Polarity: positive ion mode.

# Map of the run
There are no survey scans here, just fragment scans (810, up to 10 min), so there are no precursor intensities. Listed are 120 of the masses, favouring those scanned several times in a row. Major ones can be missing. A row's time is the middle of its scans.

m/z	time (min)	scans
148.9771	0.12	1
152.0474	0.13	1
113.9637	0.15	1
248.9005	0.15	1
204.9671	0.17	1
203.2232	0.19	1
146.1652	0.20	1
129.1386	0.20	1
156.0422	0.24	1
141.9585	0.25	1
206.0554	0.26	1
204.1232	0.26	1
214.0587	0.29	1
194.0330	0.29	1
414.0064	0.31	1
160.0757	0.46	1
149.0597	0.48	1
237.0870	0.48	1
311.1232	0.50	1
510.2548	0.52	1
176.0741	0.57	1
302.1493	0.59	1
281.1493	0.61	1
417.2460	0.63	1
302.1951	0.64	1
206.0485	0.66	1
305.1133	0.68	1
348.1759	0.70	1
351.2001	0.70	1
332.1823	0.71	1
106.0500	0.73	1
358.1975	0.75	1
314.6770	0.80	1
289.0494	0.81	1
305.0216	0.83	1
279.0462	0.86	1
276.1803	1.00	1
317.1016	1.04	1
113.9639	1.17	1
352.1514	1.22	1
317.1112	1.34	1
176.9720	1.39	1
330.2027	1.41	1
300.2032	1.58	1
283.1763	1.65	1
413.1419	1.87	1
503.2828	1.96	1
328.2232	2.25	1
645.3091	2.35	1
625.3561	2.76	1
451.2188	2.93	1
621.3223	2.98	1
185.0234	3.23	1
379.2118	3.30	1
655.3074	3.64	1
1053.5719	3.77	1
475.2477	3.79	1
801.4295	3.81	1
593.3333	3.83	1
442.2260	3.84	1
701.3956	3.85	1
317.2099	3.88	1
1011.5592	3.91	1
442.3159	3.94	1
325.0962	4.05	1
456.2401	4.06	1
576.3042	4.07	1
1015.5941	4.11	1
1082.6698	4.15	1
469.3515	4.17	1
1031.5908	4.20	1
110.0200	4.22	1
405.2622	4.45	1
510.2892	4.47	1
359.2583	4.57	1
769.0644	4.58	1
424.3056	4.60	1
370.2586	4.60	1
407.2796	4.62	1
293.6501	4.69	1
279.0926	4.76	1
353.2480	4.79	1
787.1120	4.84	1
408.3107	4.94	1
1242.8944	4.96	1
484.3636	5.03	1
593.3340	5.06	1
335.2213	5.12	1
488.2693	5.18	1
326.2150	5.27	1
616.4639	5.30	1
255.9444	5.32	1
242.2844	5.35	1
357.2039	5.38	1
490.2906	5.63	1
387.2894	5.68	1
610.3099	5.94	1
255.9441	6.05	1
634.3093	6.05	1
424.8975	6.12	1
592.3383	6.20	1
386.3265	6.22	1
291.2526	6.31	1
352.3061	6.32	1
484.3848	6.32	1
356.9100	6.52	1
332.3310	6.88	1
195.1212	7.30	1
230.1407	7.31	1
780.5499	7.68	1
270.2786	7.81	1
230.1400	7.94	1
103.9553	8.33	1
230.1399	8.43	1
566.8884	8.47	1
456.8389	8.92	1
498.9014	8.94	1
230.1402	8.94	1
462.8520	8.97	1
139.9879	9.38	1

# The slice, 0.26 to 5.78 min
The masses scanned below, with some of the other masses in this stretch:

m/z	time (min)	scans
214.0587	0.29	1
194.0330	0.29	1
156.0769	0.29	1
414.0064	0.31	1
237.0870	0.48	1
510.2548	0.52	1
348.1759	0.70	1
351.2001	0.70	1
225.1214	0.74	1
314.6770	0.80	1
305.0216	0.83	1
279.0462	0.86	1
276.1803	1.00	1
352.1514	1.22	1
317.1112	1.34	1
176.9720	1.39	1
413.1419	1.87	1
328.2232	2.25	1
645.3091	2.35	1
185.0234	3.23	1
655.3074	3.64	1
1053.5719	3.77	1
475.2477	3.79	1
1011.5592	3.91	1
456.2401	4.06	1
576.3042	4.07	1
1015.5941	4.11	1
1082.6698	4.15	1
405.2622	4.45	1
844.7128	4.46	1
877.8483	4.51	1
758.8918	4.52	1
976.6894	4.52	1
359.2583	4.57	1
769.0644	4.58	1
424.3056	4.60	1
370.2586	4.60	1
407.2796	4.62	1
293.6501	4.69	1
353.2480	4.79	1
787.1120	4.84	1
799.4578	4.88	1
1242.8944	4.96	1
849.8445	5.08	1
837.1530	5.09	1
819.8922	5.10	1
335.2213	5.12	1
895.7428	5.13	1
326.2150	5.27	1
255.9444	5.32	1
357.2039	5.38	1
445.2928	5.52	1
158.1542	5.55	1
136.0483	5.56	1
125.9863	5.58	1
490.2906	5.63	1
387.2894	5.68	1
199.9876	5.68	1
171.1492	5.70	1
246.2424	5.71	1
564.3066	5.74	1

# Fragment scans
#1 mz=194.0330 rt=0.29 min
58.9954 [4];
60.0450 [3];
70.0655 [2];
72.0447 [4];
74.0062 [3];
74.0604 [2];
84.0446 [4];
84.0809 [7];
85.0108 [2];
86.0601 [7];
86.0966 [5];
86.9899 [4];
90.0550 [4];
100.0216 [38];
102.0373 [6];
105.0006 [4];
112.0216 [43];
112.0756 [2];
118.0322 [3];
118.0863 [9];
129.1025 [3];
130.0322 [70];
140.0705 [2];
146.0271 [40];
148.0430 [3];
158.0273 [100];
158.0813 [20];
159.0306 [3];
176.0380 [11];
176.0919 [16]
Ion formula probably C6H9KN3O2+. Another ion of the same compound would help confirm this. Some main peaks are unassigned, so the spectrum may be mixed.

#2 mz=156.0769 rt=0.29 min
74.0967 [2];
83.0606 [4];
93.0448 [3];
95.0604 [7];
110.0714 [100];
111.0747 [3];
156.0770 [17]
Best structure, with high confidence: histidine, NC(Cc1c[nH]cn1)C(=O)O (C6H9N3O2, [M+H]+). Likely class: Carboxylic acids and derivatives.
Candidates for C6H9N3O2 [M+H]+, with the chance of each:
histidine, NC(Cc1c[nH]cn1)C(=O)O 0.91
something else 0.09
Fragment ions:
95.0604: C5H7N2+ (CH3NO2 lost)
110.0714: C5H8N3+ histidine immonium
156.0770: C6H10N3O2+ (precursor)

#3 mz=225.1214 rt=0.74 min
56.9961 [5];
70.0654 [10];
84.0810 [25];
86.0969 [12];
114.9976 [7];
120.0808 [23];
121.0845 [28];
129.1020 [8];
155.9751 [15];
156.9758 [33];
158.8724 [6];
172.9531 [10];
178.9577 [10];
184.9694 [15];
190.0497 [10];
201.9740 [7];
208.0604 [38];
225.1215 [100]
Ion formula C9H18N2NaO3+; adduct and structure open. Another ion of the same compound would help confirm this.

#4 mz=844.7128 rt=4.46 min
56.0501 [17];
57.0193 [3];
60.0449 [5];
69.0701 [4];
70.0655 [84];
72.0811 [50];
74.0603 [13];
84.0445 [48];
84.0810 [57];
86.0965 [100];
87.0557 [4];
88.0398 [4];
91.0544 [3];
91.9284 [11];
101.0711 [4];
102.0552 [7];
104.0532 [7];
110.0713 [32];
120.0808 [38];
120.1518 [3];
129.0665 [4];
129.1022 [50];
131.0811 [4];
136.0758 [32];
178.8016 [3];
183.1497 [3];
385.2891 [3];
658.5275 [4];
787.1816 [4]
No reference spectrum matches. No confident formula. Low-mass fragments fit 136.0758 C8H10NO+, 129.1022 C6H13N2O+, 120.0808 C8H10N+, 110.0713 C5H8N3+, 102.0552 C4H8NO2+, 86.0965 C5H12N+, 84.0810 C5H10N+, 84.0445 C4H6NO+, 74.0603 C3H8NO+, 72.0811 C4H10N+, 70.0655 C4H8N+, 56.0501 C3H6N+.

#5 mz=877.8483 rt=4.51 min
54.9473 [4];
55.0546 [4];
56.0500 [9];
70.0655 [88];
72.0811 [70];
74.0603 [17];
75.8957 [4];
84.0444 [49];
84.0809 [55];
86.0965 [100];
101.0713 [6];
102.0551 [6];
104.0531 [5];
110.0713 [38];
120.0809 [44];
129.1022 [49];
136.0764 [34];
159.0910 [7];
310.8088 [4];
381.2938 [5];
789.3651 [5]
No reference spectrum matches. No confident formula. Low-mass fragments fit 136.0764 C8H10NO+, 129.1022 C6H13N2O+, 120.0809 C8H10N+, 110.0713 C5H8N3+, 102.0551 C4H8NO2+, 101.0713 C4H9N2O+, 86.0965 C5H12N+, 84.0809 C5H10N+, 84.0444 C4H6NO+, 74.0603 C3H8NO+, 72.0811 C4H10N+, 70.0655 C4H8N+, 56.0500 C3H6N+.

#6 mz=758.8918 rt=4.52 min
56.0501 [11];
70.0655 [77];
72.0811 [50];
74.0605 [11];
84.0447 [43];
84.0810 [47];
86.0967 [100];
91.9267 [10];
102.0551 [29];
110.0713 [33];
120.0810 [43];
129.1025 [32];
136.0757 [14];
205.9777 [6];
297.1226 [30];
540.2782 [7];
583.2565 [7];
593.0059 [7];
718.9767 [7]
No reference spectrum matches. No confident formula. Low-mass fragments fit 136.0757 C8H10NO+, 129.1025 C6H13N2O+, 120.0810 C8H10N+, 110.0713 C5H8N3+, 102.0551 C4H8NO2+, 86.0967 C5H12N+, 84.0810 C5H10N+, 84.0447 C4H6NO+, 74.0605 C3H8NO+, 72.0811 C4H10N+, 70.0655 C4H8N+, 56.0501 C3H6N+.

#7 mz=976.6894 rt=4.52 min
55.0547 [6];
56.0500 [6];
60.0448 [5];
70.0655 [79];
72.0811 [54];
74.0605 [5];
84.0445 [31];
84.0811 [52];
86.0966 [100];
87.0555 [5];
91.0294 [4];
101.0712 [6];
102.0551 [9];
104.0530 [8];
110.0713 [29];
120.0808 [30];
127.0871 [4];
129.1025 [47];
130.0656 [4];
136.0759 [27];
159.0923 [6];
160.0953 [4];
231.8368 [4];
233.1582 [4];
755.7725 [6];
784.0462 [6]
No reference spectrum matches. No confident formula. Low-mass fragments fit 159.0923 C10H11N2+, 136.0759 C8H10NO+, 129.1025 C6H13N2O+, 120.0808 C8H10N+, 110.0713 C5H8N3+, 102.0551 C4H8NO2+, 101.0712 C4H9N2O+, 87.0555 C3H7N2O+, 86.0966 C5H12N+, 84.0811 C5H10N+, 84.0445 C4H6NO+, 74.0605 C3H8NO+, 72.0811 C4H10N+, 70.0655 C4H8N+, 56.0500 C3H6N+, 55.0547 C4H7+.

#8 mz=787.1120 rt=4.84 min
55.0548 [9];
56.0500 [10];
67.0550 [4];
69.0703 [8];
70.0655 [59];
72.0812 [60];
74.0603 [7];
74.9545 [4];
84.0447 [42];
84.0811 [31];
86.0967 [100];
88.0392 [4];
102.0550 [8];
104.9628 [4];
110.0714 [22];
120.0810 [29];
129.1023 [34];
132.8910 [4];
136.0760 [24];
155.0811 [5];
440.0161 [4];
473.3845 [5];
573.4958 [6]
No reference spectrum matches. No confident formula. Low-mass fragments fit 136.0760 C8H10NO+, 129.1023 C6H13N2O+, 120.0810 C8H10N+, 110.0714 C5H8N3+, 102.0550 C4H8NO2+, 86.0967 C5H12N+, 84.0811 C5H10N+, 84.0447 C4H6NO+, 74.0603 C3H8NO+, 72.0812 C4H10N+, 70.0655 C4H8N+, 69.0703 C5H9+, 56.0500 C3H6N+, 55.0548 C4H7+.

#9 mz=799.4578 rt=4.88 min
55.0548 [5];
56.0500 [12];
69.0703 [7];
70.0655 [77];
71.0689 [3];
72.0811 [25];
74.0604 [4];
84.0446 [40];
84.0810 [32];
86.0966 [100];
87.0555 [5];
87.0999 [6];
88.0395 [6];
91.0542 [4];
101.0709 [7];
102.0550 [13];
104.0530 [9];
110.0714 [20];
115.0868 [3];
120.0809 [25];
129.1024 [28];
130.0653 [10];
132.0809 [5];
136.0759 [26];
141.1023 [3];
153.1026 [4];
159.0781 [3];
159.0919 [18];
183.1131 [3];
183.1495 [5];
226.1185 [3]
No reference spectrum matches. No confident formula. Low-mass fragments fit 159.0919 C10H11N2+, 136.0759 C8H10NO+, 130.0653 C9H8N+, 129.1024 C6H13N2O+, 120.0809 C8H10N+, 110.0714 C5H8N3+, 102.0550 C4H8NO2+, 101.0709 C4H9N2O+, 88.0395 C3H6NO2+, 86.0966 C5H12N+, 84.0810 C5H10N+, 84.0446 C4H6NO+, 72.0811 C4H10N+, 70.0655 C4H8N+, 69.0703 C5H9+, 56.0500 C3H6N+, 55.0548 C4H7+.

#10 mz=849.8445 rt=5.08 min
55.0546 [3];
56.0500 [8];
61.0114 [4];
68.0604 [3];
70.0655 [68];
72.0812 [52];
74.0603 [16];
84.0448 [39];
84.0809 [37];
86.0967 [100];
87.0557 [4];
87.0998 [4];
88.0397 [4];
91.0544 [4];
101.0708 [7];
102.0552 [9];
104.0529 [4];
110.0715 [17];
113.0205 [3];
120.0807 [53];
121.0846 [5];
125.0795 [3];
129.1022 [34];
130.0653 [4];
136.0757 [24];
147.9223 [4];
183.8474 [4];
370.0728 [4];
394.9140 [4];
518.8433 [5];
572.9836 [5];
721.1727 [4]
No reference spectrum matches. No confident formula. Low-mass fragments fit 136.0757 C8H10NO+, 129.1022 C6H13N2O+, 120.0807 C8H10N+, 110.0715 C5H8N3+, 102.0552 C4H8NO2+, 101.0708 C4H9N2O+, 86.0967 C5H12N+, 84.0809 C5H10N+, 84.0448 C4H6NO+, 74.0603 C3H8NO+, 72.0812 C4H10N+, 70.0655 C4H8N+, 56.0500 C3H6N+.

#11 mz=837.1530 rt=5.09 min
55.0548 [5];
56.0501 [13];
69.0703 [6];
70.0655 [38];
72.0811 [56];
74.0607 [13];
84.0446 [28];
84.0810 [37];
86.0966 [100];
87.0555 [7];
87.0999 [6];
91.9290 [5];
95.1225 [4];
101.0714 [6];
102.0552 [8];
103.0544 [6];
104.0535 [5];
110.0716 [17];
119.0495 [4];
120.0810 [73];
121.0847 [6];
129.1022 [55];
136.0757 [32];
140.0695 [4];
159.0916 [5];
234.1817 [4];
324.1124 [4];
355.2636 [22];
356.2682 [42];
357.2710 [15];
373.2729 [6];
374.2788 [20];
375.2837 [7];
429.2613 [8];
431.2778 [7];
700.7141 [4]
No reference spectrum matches. No confident formula. Low-mass fragments fit 136.0757 C8H10NO+, 129.1022 C6H13N2O+, 120.0810 C8H10N+, 110.0716 C5H8N3+, 103.0544 C8H7+, 102.0552 C4H8NO2+, 101.0714 C4H9N2O+, 87.0555 C3H7N2O+, 86.0966 C5H12N+, 84.0810 C5H10N+, 84.0446 C4H6NO+, 74.0607 C3H8NO+, 72.0811 C4H10N+, 70.0655 C4H8N+, 69.0703 C5H9+, 56.0501 C3H6N+.

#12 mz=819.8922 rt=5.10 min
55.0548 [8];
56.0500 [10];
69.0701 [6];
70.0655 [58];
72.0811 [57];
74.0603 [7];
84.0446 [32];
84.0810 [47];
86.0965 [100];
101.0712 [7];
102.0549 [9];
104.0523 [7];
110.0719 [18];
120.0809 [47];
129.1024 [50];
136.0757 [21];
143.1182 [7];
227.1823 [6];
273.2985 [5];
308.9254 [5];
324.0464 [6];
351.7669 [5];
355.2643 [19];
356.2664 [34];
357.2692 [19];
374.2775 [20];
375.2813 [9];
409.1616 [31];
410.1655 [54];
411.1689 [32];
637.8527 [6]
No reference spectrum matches. No confident formula. Low-mass fragments fit 143.1182 C7H15N2O+, 136.0757 C8H10NO+, 129.1024 C6H13N2O+, 120.0809 C8H10N+, 102.0549 C4H8NO2+, 101.0712 C4H9N2O+, 86.0965 C5H12N+, 84.0810 C5H10N+, 84.0446 C4H6NO+, 74.0603 C3H8NO+, 72.0811 C4H10N+, 70.0655 C4H8N+, 69.0701 C5H9+, 56.0500 C3H6N+, 55.0548 C4H7+.

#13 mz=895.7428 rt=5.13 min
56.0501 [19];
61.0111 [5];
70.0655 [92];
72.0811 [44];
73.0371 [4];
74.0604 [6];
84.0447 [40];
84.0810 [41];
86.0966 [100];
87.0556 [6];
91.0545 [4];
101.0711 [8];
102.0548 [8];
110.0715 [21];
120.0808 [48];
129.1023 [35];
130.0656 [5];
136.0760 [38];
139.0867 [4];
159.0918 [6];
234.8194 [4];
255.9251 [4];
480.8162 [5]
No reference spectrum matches. No confident formula. Low-mass fragments fit 159.0918 C10H11N2+, 136.0760 C8H10NO+, 129.1023 C6H13N2O+, 120.0808 C8H10N+, 110.0715 C5H8N3+, 102.0548 C4H8NO2+, 101.0711 C4H9N2O+, 87.0556 C3H7N2O+, 86.0966 C5H12N+, 84.0810 C5H10N+, 84.0447 C4H6NO+, 74.0604 C3H8NO+, 72.0811 C4H10N+, 70.0655 C4H8N+, 56.0501 C3H6N+.

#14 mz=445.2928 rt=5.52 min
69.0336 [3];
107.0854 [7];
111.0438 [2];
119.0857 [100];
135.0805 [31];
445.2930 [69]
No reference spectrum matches. Candidate ion formulas, none certain: C25H42NaO5+ 0.45. Low-mass fragments fit 135.0805 C9H11O+, 119.0857 C9H11+, 107.0854 C8H11+.

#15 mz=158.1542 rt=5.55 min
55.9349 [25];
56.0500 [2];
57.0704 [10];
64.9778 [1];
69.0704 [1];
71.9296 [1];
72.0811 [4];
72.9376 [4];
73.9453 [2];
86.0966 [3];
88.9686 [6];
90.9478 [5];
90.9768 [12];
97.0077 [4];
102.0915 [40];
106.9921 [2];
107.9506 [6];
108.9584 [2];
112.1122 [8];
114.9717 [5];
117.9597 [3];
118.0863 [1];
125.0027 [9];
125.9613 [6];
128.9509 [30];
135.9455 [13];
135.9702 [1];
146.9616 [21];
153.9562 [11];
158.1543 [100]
C9H20NO+; most likely C9H19NO as [M+H]+. No structure assigned.

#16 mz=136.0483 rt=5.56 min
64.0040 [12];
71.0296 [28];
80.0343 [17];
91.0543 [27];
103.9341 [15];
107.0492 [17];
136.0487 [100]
Ion formula C4H7N3NaO+; adduct and structure open. Another ion of the same compound would help confirm this.

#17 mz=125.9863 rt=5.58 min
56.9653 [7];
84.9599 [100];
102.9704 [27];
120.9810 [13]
Reads as calcium adduct ion (CaC3H4NO2+).

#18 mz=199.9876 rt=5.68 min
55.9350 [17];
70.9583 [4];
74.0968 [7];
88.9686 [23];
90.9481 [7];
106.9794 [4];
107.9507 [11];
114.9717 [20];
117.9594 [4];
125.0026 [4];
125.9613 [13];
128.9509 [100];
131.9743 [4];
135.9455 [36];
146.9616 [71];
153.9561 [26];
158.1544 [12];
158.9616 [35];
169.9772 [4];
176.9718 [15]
Likely inorganic or metal-containing ion.

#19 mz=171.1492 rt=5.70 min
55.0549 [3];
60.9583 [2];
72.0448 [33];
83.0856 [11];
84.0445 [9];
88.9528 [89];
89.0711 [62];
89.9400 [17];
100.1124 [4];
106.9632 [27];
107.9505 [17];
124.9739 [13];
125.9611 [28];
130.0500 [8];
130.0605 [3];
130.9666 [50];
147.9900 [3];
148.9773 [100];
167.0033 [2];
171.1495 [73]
Ion formula C9H19N2O+; adduct and structure open. This scan alone may not settle the call. Some main peaks are unassigned, so the spectrum may be mixed.

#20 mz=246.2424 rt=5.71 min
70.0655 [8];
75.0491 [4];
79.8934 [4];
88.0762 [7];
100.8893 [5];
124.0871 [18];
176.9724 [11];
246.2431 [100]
Ion formula probably C14H32NO2+.

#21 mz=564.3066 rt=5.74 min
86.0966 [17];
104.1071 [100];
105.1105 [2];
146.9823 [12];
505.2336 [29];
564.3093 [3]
Tentatively the lipid LPC 20:5 (C28H48NO7P, [M+Na]+).
Fragment ions:
86.0966: C5H12N+
104.1071: C5H14NO+
146.9823: C2H5NaO4P+
505.2336: C25H39NaO7P+ (C3H9N lost)
564.3093: C28H48NNaO7P+ (precursor)

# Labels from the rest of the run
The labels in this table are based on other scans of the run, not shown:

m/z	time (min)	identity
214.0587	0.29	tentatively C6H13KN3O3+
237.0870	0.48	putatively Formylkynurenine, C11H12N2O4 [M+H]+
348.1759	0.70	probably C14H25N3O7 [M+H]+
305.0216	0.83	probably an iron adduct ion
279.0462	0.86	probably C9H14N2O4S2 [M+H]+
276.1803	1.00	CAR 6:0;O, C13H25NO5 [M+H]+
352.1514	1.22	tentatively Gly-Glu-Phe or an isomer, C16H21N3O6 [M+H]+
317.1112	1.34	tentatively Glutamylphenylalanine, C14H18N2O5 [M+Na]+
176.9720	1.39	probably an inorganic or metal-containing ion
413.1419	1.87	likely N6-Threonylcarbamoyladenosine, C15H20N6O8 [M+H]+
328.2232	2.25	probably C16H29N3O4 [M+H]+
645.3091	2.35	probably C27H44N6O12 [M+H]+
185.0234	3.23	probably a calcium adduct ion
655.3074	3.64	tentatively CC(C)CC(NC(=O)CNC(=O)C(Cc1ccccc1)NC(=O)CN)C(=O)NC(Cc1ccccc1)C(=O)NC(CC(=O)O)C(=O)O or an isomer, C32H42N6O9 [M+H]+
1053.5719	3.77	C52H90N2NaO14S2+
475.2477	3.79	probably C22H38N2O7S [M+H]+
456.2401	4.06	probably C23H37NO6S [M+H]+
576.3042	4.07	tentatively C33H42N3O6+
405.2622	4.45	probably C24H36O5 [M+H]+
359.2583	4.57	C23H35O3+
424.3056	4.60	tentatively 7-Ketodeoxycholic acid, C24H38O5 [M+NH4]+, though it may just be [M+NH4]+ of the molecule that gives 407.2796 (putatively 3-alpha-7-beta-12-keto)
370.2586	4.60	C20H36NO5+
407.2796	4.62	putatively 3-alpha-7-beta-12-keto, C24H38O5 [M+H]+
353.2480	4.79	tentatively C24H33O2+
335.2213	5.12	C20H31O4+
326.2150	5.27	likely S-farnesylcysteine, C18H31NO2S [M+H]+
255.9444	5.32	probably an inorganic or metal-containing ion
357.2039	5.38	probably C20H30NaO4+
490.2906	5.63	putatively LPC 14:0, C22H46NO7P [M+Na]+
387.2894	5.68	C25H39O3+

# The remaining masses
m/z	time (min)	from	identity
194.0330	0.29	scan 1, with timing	probably [M+K]+ of the molecule that gives 156.0769 (histidine)
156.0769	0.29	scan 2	histidine, C6H9N3O2 [M+H]+
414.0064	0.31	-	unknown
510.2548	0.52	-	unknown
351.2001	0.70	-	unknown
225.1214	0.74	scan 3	probably C9H18N2NaO3+
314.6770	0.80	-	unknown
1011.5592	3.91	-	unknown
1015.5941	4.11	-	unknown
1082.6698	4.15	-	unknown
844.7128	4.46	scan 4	unknown
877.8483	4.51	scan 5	unknown
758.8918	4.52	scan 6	unknown
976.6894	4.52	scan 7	unknown
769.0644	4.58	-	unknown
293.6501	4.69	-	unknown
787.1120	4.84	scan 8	unknown
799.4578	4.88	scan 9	unknown
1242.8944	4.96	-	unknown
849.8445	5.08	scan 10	unknown
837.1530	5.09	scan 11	unknown
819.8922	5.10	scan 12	unknown
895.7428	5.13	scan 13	unknown
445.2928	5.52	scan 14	unknown
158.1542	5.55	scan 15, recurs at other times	probably C9H19NO [M+H]+ (perhaps background, or a peak's tail)
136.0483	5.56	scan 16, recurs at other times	probably C4H7N3NaO+ (perhaps background, or a peak's tail)
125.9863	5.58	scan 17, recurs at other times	probably a calcium adduct ion (perhaps background, or a peak's tail)
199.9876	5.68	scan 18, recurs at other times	probably an inorganic or metal-containing ion (perhaps background, or a peak's tail)
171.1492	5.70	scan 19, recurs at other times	probably C9H19N2O+ (the spectrum may be mixed) (perhaps background, or a peak's tail)
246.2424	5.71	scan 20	tentatively C14H32NO2+
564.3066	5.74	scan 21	tentatively LPC 20:5, C28H48NO7P [M+Na]+

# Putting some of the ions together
- At 0.29 min, 2 masses probably come from one molecule, histidine (C6H9N3O2): 156.0769 [M+H]+ and 194.0330 [M+K]+.